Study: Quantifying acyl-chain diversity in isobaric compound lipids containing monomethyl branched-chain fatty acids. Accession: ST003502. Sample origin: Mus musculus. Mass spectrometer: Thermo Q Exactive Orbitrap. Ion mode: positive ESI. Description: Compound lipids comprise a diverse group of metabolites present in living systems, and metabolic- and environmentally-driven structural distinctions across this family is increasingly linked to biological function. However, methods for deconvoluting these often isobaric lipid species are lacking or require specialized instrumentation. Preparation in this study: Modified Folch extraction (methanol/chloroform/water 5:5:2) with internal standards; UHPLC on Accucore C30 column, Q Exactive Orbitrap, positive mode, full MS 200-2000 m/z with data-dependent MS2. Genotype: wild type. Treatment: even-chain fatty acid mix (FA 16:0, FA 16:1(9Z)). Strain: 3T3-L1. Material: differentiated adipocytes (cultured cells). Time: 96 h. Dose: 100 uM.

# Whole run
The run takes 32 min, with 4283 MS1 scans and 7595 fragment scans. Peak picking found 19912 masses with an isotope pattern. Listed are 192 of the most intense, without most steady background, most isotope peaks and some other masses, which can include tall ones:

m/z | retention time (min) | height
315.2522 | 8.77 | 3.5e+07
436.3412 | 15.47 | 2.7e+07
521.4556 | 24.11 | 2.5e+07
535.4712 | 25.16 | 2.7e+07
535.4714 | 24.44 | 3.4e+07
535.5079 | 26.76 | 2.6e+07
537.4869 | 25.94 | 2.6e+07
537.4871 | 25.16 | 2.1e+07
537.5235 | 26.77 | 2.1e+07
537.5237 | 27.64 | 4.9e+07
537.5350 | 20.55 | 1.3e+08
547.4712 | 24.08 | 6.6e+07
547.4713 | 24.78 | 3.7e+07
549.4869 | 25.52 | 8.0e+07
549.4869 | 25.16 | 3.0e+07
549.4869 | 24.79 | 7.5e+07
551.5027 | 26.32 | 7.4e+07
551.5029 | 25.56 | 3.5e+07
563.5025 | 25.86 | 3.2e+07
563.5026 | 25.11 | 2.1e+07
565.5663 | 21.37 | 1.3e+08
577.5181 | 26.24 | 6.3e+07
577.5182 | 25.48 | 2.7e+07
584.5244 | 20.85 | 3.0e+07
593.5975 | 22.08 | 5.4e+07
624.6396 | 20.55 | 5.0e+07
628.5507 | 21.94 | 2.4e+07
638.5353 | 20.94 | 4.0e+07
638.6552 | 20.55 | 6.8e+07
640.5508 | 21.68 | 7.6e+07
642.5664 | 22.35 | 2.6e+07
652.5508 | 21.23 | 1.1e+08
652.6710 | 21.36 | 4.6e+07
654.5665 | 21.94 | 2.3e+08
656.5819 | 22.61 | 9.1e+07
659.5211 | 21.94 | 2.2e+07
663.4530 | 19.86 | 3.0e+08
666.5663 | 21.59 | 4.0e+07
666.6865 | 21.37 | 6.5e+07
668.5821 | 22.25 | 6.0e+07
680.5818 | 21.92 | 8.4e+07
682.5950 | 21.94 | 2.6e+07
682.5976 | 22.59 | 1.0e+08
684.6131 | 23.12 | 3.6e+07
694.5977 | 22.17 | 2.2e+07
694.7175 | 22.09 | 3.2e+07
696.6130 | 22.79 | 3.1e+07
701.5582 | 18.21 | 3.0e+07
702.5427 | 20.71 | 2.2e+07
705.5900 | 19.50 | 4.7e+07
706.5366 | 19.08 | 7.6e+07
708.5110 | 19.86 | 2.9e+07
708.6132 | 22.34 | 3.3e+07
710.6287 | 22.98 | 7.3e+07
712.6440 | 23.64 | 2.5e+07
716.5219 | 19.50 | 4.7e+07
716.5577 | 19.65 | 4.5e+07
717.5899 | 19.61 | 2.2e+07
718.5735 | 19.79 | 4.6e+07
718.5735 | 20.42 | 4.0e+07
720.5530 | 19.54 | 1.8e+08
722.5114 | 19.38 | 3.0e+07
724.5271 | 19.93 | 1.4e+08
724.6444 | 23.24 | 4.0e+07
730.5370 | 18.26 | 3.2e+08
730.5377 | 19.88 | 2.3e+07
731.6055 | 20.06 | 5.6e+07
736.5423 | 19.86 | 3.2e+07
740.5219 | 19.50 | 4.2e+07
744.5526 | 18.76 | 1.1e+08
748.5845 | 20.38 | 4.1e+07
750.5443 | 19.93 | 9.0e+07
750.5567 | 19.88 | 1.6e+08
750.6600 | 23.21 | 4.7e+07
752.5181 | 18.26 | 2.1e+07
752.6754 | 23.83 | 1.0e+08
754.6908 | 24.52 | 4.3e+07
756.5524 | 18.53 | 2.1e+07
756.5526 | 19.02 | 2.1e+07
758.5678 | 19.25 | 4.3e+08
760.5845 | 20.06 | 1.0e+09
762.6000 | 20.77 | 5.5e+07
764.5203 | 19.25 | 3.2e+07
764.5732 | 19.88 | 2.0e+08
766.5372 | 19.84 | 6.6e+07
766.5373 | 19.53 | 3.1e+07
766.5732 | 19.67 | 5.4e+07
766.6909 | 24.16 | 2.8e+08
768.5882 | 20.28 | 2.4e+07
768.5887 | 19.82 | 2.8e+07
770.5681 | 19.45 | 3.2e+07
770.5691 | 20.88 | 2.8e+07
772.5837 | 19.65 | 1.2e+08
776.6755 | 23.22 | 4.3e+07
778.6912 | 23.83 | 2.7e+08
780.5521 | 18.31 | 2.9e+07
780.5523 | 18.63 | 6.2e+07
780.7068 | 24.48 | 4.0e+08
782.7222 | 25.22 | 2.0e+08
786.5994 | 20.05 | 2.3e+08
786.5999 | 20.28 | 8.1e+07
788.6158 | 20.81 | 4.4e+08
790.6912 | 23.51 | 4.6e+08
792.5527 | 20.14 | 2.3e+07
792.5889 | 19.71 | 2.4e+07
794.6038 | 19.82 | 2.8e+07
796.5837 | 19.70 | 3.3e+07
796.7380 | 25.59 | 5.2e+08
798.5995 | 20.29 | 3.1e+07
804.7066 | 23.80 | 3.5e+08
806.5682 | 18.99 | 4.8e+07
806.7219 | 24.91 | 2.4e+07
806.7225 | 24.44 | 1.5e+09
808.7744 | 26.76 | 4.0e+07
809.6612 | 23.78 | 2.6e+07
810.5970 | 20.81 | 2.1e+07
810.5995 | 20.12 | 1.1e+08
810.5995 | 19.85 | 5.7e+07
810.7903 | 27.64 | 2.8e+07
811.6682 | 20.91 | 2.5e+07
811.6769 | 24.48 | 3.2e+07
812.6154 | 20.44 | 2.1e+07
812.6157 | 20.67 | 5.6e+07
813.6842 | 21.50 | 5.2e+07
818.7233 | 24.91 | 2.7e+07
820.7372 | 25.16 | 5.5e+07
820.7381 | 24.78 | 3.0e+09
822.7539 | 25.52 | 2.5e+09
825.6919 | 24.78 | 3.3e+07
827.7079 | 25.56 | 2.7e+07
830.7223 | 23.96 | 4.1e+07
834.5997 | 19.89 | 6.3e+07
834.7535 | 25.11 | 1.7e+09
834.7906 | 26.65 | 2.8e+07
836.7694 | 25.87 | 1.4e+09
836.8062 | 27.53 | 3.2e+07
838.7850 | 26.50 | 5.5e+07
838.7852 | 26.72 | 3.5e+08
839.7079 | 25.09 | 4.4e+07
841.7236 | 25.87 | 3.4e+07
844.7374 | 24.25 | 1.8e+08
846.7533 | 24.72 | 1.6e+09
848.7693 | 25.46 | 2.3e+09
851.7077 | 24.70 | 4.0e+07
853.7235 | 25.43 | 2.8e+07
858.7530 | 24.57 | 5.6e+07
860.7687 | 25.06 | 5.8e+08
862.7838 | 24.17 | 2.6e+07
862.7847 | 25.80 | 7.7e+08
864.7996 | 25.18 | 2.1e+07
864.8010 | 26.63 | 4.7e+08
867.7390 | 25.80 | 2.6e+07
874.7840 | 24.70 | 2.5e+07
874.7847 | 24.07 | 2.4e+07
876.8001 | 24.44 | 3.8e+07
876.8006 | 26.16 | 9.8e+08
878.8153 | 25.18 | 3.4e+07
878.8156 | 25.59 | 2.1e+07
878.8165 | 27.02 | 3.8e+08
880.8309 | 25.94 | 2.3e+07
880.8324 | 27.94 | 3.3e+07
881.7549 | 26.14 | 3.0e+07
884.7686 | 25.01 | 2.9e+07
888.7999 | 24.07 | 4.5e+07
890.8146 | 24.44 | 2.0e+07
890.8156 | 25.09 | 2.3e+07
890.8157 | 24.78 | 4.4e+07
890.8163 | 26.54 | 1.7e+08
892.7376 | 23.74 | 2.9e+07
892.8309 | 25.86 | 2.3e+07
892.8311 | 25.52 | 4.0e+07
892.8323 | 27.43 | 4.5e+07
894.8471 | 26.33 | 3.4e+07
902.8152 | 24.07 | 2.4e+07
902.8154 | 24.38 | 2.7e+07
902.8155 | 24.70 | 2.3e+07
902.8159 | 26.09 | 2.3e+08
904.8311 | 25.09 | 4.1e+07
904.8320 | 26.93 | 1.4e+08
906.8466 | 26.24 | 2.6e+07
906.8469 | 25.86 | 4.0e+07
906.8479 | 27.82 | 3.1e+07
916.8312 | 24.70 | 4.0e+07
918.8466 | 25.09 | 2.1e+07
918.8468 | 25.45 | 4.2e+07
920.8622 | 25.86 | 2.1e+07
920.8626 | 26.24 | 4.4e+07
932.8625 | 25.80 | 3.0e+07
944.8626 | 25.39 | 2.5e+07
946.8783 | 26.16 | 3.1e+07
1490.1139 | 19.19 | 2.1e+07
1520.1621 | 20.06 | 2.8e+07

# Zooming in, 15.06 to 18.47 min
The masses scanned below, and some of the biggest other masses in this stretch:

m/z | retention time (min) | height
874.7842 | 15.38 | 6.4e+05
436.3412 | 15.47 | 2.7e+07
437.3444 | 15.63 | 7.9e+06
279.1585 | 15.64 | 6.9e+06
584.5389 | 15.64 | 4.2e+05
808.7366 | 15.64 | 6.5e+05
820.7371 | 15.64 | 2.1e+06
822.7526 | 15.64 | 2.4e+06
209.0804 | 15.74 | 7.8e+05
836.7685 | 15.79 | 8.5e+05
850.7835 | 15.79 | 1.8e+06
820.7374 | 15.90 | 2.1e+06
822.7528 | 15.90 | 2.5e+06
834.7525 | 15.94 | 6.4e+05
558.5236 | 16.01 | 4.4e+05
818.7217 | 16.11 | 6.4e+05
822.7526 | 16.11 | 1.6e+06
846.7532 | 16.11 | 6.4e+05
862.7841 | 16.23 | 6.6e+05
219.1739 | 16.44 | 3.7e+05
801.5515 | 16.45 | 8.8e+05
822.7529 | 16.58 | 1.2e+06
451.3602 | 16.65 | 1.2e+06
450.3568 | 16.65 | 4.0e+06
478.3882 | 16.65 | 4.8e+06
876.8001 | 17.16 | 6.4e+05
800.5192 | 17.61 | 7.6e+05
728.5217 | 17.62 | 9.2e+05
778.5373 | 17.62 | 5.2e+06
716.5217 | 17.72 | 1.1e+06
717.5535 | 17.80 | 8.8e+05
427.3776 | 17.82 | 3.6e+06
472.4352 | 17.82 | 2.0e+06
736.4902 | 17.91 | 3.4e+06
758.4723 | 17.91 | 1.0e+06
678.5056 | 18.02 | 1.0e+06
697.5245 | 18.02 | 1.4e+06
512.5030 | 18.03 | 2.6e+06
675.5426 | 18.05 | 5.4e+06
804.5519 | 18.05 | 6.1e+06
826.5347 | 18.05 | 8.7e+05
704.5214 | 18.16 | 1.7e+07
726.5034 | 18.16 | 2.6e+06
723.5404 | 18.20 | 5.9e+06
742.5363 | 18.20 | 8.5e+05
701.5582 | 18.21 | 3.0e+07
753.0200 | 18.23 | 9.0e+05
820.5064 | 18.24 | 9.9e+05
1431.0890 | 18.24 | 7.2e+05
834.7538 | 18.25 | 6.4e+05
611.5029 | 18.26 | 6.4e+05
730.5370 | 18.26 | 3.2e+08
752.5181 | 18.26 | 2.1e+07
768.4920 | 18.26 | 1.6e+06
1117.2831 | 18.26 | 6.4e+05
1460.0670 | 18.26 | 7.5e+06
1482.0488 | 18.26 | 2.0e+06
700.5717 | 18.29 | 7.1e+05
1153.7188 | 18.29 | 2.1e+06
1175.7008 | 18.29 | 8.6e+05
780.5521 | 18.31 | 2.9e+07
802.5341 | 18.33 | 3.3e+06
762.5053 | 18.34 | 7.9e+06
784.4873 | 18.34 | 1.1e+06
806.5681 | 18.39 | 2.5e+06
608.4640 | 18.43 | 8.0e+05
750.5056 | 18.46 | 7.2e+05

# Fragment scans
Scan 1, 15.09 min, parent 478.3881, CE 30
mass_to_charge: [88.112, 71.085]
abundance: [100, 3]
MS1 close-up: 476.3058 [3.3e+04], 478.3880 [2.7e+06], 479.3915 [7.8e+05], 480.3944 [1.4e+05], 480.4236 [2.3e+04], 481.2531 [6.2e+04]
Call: Ion formula C29H52NO4+; adduct and structure open.
Annotated peaks:
88.112 C5H14N+

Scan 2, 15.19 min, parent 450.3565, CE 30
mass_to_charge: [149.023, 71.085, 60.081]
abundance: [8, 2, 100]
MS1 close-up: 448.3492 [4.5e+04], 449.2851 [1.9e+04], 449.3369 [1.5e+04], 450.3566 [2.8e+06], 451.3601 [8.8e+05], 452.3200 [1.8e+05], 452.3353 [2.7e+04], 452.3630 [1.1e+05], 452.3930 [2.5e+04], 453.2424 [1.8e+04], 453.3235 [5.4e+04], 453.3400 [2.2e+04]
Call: Ion formula C27H48NO4+; adduct and structure open.
Annotated peaks:
60.081 C3H10N+
149.023 C8H5O3+

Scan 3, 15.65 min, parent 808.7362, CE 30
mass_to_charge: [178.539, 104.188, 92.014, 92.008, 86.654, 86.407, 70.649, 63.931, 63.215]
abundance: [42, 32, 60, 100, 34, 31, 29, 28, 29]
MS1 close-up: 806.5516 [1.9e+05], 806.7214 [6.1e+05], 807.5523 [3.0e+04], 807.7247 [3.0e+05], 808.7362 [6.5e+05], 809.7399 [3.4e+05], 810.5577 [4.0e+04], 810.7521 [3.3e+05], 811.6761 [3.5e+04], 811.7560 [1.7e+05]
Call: Ion formula probably C50H98NO6+. A better scan would help confirm this. Much of the strong signal is not assigned to this ion.

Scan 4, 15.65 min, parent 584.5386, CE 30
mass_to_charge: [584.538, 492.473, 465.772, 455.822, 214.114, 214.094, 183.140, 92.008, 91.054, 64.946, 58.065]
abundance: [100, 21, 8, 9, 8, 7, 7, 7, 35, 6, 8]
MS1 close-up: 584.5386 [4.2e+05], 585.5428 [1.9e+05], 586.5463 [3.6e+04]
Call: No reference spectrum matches. No formula scored well. By mass alone: 91.054 C7H7+, 58.065 C3H8N+.

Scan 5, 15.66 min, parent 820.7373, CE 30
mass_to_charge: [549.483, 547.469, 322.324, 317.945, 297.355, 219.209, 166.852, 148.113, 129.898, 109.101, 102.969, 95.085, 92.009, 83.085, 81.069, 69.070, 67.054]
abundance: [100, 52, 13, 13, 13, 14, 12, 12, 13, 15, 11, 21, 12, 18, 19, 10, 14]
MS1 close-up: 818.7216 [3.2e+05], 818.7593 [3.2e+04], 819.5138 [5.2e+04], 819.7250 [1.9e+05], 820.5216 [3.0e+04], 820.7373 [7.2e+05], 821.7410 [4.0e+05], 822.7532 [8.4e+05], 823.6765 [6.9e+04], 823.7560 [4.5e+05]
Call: triacylglycerol; TG 48:2; C51H94O6; [M+NH4]+.
Annotated peaks:
67.054 C5H7+
69.070 C5H9+
81.069 C6H9+
83.085 C6H11+
95.085 C7H11+
109.101 C8H13+
219.209 C16H27+
547.469 C35H63O4+

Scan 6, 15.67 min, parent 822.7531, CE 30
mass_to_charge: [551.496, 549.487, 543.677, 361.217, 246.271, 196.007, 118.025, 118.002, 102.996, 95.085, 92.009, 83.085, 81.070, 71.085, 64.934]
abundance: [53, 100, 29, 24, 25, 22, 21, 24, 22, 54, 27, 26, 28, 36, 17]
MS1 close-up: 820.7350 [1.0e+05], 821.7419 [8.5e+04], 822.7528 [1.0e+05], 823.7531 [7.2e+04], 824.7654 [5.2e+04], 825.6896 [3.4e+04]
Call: C51H100NO6+; most likely C51H96O6 as [M+NH4]+. No structure assigned. A better scan would help confirm this.
Annotated peaks:
71.085 C5H11+
81.070 C6H9+
83.085 C6H11+
95.085 C7H11+
549.487 C35H65O4+

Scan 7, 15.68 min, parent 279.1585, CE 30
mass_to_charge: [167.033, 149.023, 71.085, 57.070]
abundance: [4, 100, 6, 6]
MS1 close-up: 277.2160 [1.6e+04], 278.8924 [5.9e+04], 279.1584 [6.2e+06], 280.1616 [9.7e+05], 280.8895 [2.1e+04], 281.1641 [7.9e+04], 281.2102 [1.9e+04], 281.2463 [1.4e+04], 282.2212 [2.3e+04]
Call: [M+H]+ of C16H22O4; best candidate, uncertain: MEHP, CCCCC(CC)COC(=O)c1ccccc1C(=O)O.
Chance of each structure for C16H22O4 [M+H]+:
MEHP, CCCCC(CC)COC(=O)c1ccccc1C(=O)O: 0.67
Octyl hydrogen phthalate, CCCCCCCCOC(=O)c1ccccc1C(=O)O: 0.04
not listed: 0.29
Annotated peaks:
57.070 C4H9+
71.085 C5H11+
149.023 C8H5O3+
167.033 C8H7O4+

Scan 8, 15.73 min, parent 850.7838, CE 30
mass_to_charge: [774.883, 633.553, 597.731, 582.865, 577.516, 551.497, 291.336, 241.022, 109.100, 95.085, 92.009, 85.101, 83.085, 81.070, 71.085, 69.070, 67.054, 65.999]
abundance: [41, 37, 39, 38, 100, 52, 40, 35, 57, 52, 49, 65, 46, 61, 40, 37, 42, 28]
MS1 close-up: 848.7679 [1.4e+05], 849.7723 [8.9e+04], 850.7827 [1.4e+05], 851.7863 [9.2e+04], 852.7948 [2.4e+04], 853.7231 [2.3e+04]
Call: Ion formula probably C53H104NO6+.
Annotated peaks:
67.054 C5H7+
69.070 C5H9+
71.085 C5H11+
81.070 C6H9+
83.085 C6H11+
85.101 C6H13+
95.085 C7H11+
109.100 C8H13+
577.516 C37H69O4+

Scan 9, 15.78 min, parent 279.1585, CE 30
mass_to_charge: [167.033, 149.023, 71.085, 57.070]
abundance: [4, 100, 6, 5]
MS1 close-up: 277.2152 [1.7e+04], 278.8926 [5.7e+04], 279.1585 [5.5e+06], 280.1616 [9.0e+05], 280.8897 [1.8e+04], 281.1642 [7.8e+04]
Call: [M+H]+ of C16H22O4; best candidate, uncertain: MEHP, CCCCC(CC)COC(=O)c1ccccc1C(=O)O. Likely class: Benzene and substituted derivatives.
Chance of each structure for C16H22O4 [M+H]+:
MEHP, CCCCC(CC)COC(=O)c1ccccc1C(=O)O: 0.67
Octyl hydrogen phthalate, CCCCCCCCOC(=O)c1ccccc1C(=O)O: 0.04
not listed: 0.29
Annotated peaks:
57.070 C4H9+
71.085 C5H11+
149.023 C8H5O3+
167.033 C8H7O4+

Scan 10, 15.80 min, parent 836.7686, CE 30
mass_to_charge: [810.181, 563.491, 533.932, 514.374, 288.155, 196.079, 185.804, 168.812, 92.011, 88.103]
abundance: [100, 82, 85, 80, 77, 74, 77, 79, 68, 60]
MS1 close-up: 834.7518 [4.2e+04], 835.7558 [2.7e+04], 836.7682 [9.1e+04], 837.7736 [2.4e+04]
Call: Ion formula C52H102NO6+; adduct and structure open. A better scan would help confirm this. Much of the strong signal is not assigned to this ion.

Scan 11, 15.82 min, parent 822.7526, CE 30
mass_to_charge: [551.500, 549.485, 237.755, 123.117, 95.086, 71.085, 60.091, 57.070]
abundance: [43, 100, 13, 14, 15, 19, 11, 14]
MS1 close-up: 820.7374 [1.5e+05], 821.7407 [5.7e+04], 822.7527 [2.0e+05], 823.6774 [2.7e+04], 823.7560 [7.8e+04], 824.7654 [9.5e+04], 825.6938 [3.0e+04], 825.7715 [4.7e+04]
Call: triacylglycerol; TG 48:1; C51H96O6; [M+NH4]+.
Annotated peaks:
57.070 C4H9+
71.085 C5H11+
95.086 C7H11+
549.485 C35H65O4+

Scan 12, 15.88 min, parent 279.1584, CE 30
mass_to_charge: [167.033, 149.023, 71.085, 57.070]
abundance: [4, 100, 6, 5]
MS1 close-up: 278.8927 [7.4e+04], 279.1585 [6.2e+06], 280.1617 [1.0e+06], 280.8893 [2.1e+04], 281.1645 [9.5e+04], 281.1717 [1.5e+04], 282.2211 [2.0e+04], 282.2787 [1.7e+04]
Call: [M+H]+ of C16H22O4; best candidate, uncertain: MEHP, CCCCC(CC)COC(=O)c1ccccc1C(=O)O. Likely class: Benzene and substituted derivatives.
Chance of each structure for C16H22O4 [M+H]+:
MEHP, CCCCC(CC)COC(=O)c1ccccc1C(=O)O: 0.66
Octyl hydrogen phthalate, CCCCCCCCOC(=O)c1ccccc1C(=O)O: 0.04
not listed: 0.30
Annotated peaks:
57.070 C4H9+
71.085 C5H11+
149.023 C8H5O3+

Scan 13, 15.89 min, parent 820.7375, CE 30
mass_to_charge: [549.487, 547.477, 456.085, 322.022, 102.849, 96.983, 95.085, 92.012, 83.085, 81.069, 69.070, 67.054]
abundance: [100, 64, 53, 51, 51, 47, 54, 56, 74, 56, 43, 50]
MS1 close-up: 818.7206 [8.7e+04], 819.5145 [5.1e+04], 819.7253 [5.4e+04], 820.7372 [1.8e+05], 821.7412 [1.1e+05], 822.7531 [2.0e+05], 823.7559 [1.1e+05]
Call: Ion formula C51H98NO6+; adduct and structure open. Likely class: Glycerolipids.
Annotated peaks:
67.054 C5H7+
69.070 C5H9+
81.069 C6H9+
83.085 C6H11+
95.085 C7H11+
549.487 C35H65O4+

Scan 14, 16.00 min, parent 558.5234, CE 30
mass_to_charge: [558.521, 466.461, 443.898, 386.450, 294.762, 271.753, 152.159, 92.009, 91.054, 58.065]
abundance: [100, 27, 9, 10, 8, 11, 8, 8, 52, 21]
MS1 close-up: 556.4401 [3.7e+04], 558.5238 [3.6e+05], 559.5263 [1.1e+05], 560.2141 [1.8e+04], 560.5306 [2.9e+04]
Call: Ion formula probably C37H68NO2+.
Chance of each structure for C37H67NO2 [M+H]+:
benzyl N-nonacosylcarbamate, CCCCCCCCCCCCCCCCCCCCCCCCCCCCCNC(=O)OCc1ccccc1: 0.28
not listed: 0.72
Annotated peaks:
58.065 C3H8N+
91.054 C7H7+
466.461 C30H60NO2+
558.521 precursor

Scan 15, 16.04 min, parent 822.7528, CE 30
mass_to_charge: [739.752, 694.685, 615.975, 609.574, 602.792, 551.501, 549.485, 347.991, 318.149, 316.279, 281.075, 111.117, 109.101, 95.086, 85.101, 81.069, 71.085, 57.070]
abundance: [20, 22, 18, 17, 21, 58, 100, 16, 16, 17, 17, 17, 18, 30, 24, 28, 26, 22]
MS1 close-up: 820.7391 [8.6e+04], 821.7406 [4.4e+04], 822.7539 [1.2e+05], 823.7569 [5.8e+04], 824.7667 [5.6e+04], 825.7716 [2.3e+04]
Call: Ion formula C51H100NO6+; adduct and structure open.
Annotated peaks:
57.070 C4H9+
71.085 C5H11+
81.069 C6H9+
85.101 C6H13+
95.086 C7H11+
109.101 C8H13+
111.117 C8H15+
549.485 C35H65O4+
551.501 C35H67O4+
694.685 C48H88NO+
739.752 C48H99O4+

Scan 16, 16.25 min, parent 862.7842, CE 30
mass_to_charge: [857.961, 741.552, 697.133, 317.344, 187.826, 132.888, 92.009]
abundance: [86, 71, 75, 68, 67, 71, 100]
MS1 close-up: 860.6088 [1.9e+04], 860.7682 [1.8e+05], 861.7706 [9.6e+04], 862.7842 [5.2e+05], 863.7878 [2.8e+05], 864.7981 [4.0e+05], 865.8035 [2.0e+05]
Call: Ion formula probably C54H104NO6+. Much of the strong signal is not assigned to this ion.

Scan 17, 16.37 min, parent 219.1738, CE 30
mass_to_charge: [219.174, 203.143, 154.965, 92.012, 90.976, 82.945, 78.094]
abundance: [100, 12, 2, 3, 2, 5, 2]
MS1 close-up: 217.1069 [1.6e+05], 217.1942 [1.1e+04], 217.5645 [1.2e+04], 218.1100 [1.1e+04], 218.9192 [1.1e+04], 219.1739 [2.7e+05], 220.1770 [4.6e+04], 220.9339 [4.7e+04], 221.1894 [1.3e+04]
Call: Ion formula probably C15H23O+. Possibly formed in the source.

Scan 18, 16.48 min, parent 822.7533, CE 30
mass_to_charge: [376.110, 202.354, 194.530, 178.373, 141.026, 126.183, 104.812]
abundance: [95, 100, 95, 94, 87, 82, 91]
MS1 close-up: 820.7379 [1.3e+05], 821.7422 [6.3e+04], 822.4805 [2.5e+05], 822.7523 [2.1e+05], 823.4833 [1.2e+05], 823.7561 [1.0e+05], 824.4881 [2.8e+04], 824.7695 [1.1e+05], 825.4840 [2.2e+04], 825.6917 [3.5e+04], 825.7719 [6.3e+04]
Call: Ion formula C51H100NO6+; adduct and structure open. A better scan would help confirm this. Much of the strong signal is not assigned to this ion. The spectrum may be mixed.

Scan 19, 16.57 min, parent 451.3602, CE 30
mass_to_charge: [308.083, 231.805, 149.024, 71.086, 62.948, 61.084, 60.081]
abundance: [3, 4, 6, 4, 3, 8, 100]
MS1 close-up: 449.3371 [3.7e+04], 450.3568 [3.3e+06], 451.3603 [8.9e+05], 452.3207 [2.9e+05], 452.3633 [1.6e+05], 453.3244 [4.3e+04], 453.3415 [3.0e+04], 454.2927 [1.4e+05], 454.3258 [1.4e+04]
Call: Ion formula C27H48NO4+; adduct and structure open. What was isolated is the M+1 isotope of that ion.

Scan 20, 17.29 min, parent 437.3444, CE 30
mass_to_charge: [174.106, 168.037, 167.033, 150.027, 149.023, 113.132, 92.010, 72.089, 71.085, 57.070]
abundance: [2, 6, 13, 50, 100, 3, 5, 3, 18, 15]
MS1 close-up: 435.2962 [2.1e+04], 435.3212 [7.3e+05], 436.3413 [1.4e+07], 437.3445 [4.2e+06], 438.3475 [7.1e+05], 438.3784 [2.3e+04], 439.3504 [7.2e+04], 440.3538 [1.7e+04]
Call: C26H46NO4+; most likely C26H42O4 as [M+NH4]+. No structure assigned. Likely class: Benzene and substituted derivatives. What was isolated is the M+1 isotope of that ion.

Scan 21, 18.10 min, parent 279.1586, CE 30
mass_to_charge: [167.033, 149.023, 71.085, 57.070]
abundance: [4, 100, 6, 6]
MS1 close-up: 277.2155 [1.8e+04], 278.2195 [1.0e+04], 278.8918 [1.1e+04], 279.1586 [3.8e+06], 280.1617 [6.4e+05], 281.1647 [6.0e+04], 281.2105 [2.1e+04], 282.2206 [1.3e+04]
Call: [M+H]+ of C16H22O4; best candidate, uncertain: MEHP, CCCCC(CC)COC(=O)c1ccccc1C(=O)O. Likely class: Benzene and substituted derivatives.
Chance of each structure for C16H22O4 [M+H]+:
MEHP, CCCCC(CC)COC(=O)c1ccccc1C(=O)O: 0.67
Octyl hydrogen phthalate, CCCCCCCCOC(=O)c1ccccc1C(=O)O: 0.04
not listed: 0.29
Annotated peaks:
57.070 C4H9+
71.085 C5H11+
149.023 C8H5O3+
167.033 C8H7O4+

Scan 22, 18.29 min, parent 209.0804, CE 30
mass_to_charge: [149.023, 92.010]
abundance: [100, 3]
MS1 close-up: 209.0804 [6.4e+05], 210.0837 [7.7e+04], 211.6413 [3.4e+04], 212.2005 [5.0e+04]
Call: C11H13O4+; most likely C11H12O4 as [M+H]+. No structure assigned.
Chance of each structure for C11H12O4 [M+H]+:
2-propoxycarbonylbenzoic acid, CCCOC(=O)c1ccccc1C(=O)O: 0.27
not listed: 0.73
Annotated peaks:
149.023 C8H5O3+

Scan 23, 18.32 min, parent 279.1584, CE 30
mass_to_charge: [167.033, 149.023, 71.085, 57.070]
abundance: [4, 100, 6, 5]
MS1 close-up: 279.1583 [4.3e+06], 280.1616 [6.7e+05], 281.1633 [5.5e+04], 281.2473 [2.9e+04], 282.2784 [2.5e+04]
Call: [M+H]+ of C16H22O4; best candidate, uncertain: MEHP, CCCCC(CC)COC(=O)c1ccccc1C(=O)O.
Chance of each structure for C16H22O4 [M+H]+:
MEHP, CCCCC(CC)COC(=O)c1ccccc1C(=O)O: 0.66
Octyl hydrogen phthalate, CCCCCCCCOC(=O)c1ccccc1C(=O)O: 0.04
not listed: 0.30
Annotated peaks:
57.070 C4H9+
71.085 C5H11+
149.023 C8H5O3+

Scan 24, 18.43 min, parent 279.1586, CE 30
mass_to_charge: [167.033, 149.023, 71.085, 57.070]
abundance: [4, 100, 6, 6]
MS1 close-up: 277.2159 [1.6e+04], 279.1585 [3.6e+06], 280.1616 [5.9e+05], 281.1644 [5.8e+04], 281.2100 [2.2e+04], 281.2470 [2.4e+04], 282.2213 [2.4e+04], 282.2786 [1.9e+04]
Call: [M+H]+ of C16H22O4; best candidate, uncertain: MEHP, CCCCC(CC)COC(=O)c1ccccc1C(=O)O.
Chance of each structure for C16H22O4 [M+H]+:
MEHP, CCCCC(CC)COC(=O)c1ccccc1C(=O)O: 0.66
Octyl hydrogen phthalate, CCCCCCCCOC(=O)c1ccccc1C(=O)O: 0.04
not listed: 0.30
Annotated peaks:
57.070 C4H9+
71.085 C5H11+
149.023 C8H5O3+

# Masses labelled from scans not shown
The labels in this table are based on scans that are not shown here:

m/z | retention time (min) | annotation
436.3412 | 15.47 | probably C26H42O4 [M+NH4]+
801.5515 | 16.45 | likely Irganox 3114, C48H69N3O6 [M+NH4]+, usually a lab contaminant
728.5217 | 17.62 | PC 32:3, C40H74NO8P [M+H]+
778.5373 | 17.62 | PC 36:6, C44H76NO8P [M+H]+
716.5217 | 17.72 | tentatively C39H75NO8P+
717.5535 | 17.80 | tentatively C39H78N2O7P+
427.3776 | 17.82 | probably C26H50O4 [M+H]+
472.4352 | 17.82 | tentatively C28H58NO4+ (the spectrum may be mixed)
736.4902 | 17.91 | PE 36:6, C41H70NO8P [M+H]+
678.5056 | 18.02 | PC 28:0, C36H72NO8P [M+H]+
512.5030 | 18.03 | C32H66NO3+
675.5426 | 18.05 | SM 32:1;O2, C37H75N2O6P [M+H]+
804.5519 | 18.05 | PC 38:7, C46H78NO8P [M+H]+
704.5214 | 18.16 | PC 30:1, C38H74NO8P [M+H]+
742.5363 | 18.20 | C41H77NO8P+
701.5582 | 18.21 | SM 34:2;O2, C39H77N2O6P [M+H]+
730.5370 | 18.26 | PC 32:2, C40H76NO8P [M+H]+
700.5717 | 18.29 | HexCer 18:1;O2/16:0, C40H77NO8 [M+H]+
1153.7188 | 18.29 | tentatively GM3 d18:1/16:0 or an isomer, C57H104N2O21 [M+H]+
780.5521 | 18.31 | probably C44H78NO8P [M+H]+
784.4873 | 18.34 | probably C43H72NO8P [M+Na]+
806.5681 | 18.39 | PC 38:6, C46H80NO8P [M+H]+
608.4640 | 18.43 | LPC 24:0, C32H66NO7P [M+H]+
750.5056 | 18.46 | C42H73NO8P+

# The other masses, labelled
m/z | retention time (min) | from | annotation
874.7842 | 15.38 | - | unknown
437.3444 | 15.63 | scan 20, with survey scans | probably an isotope peak of 436.3412
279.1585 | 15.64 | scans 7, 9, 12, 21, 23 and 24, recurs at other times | tentatively MEHP, C16H22O4 [M+H]+, usually a lab contaminant (perhaps background, or a peak's tail)
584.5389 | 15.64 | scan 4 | unknown
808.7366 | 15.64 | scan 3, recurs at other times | tentatively C50H98NO6+ (the spectrum may be mixed) (perhaps background, or a peak's tail)
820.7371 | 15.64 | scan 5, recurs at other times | TG 48:2, C51H94O6 [M+NH4]+ (perhaps background, or a peak's tail)
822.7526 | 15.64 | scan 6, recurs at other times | probably C51H96O6 [M+NH4]+ (perhaps background, or a peak's tail)
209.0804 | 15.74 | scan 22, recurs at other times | probably C11H12O4 [M+H]+ (perhaps background, or a peak's tail)
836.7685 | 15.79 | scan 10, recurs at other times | probably C52H102NO6+ (the spectrum may be mixed) (perhaps background, or a peak's tail)
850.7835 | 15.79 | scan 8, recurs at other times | tentatively C53H104NO6+ (perhaps background, or a peak's tail)
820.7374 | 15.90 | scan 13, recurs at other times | C51H98NO6+ (perhaps background, or a peak's tail)
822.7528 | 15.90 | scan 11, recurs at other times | TG 48:1, C51H96O6 [M+NH4]+ (perhaps background, or a peak's tail)
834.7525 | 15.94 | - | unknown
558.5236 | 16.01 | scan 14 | tentatively C37H68NO2+
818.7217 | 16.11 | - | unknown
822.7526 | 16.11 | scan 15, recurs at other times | C51H100NO6+ (perhaps background, or a peak's tail)
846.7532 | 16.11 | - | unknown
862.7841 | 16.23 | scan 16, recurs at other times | tentatively C54H104NO6+ (the spectrum may be mixed) (perhaps background, or a peak's tail)
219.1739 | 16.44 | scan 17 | tentatively C15H23O+
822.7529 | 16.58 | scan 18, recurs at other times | probably C51H100NO6+ (the spectrum may be mixed) (perhaps background, or a peak's tail)
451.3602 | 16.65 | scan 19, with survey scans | probably an isotope peak of 450.3568
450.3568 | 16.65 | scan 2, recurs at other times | C27H48NO4+ (perhaps background, or a peak's tail)
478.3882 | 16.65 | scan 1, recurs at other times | C29H52NO4+ (perhaps background, or a peak's tail)
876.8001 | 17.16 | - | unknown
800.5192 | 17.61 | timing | probably [M+Na]+ of the molecule that gives 778.5373 (PC 36:6)
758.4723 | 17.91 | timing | probably [M+Na]+ of the molecule that gives 736.4902 (PE 36:6)
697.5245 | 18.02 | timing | probably [M+Na]+ of the molecule that gives 675.5426 (SM 32:1;O2)
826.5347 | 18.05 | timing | probably [M+Na]+ of the molecule that gives 804.5519 (PC 38:7)
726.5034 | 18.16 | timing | probably [M+Na]+ of the molecule that gives 704.5214 (PC 30:1)
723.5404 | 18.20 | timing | probably [M+Na]+ of the molecule that gives 701.5582 (SM 34:2;O2)
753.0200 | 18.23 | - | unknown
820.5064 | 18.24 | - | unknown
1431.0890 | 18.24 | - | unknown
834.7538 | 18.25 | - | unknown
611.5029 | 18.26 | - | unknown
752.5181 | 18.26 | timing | probably [M+Na]+ of the molecule that gives 730.5370 (PC 32:2)
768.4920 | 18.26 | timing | probably [M+K]+ of the molecule that gives 730.5370 (PC 32:2)
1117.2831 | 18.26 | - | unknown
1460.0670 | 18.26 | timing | probably [2M+H]+ of the molecule that gives 730.5370 (PC 32:2)
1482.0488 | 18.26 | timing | probably [2M+Na]+ of the molecule that gives 730.5370 (PC 32:2)
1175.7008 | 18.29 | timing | probably [M+Na]+ of the molecule that gives 1153.7188 (tentatively GM3 d18:1/16:0 or an isomer)
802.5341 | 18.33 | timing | probably [M+Na]+ of the molecule that gives 780.5521 (C44H78NO8P)
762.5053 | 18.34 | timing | probably [M+H]+ of the molecule that gives 784.4873 (C43H72NO8P)

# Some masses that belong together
- At 17.62 min, 2 masses probably come from one molecule, PC 36:6 (C44H76NO8P): 778.5373 [M+H]+ and 800.5192 [M+Na]+.
- At 17.91 min, 2 masses probably come from one molecule, PE 36:6 (C41H70NO8P): 736.4902 [M+H]+ and 758.4723 [M+Na]+.
- At 18.05 min, 2 masses probably come from one molecule, SM 32:1;O2 (C37H75N2O6P): 675.5426 [M+H]+ and 697.5245 [M+Na]+.
- At 18.05 min, 2 masses probably come from one molecule, PC 38:7 (C46H78NO8P): 804.5519 [M+H]+ and 826.5347 [M+Na]+.
- At 18.16 min, 2 masses probably come from one molecule, PC 30:1 (C38H74NO8P): 704.5214 [M+H]+ and 726.5034 [M+Na]+.
- At 18.21 min, 2 masses probably come from one molecule, SM 34:2;O2 (C39H77N2O6P): 701.5582 [M+H]+ and 723.5404 [M+Na]+.
- At 18.26 min, 5 masses probably come from one molecule, PC 32:2 (C40H76NO8P): 730.5370 [M+H]+, 752.5181 [M+Na]+, 768.4920 [M+K]+, 1460.0670 [2M+H]+ and 1482.0488 [2M+Na]+.
- At 18.29 min, 2 masses probably come from one molecule, tentatively GM3 d18:1/16:0 or an isomer (C57H104N2O21): 1153.7188 [M+H]+ and 1175.7008 [M+Na]+.
- At 18.31 min, 2 masses probably come from one molecule, C44H78NO8P: 780.5521 [M+H]+ and 802.5341 [M+Na]+.
- At 18.34 min, 2 masses probably come from one molecule, C43H72NO8P: 784.4873 [M+Na]+ and 762.5053 [M+H]+.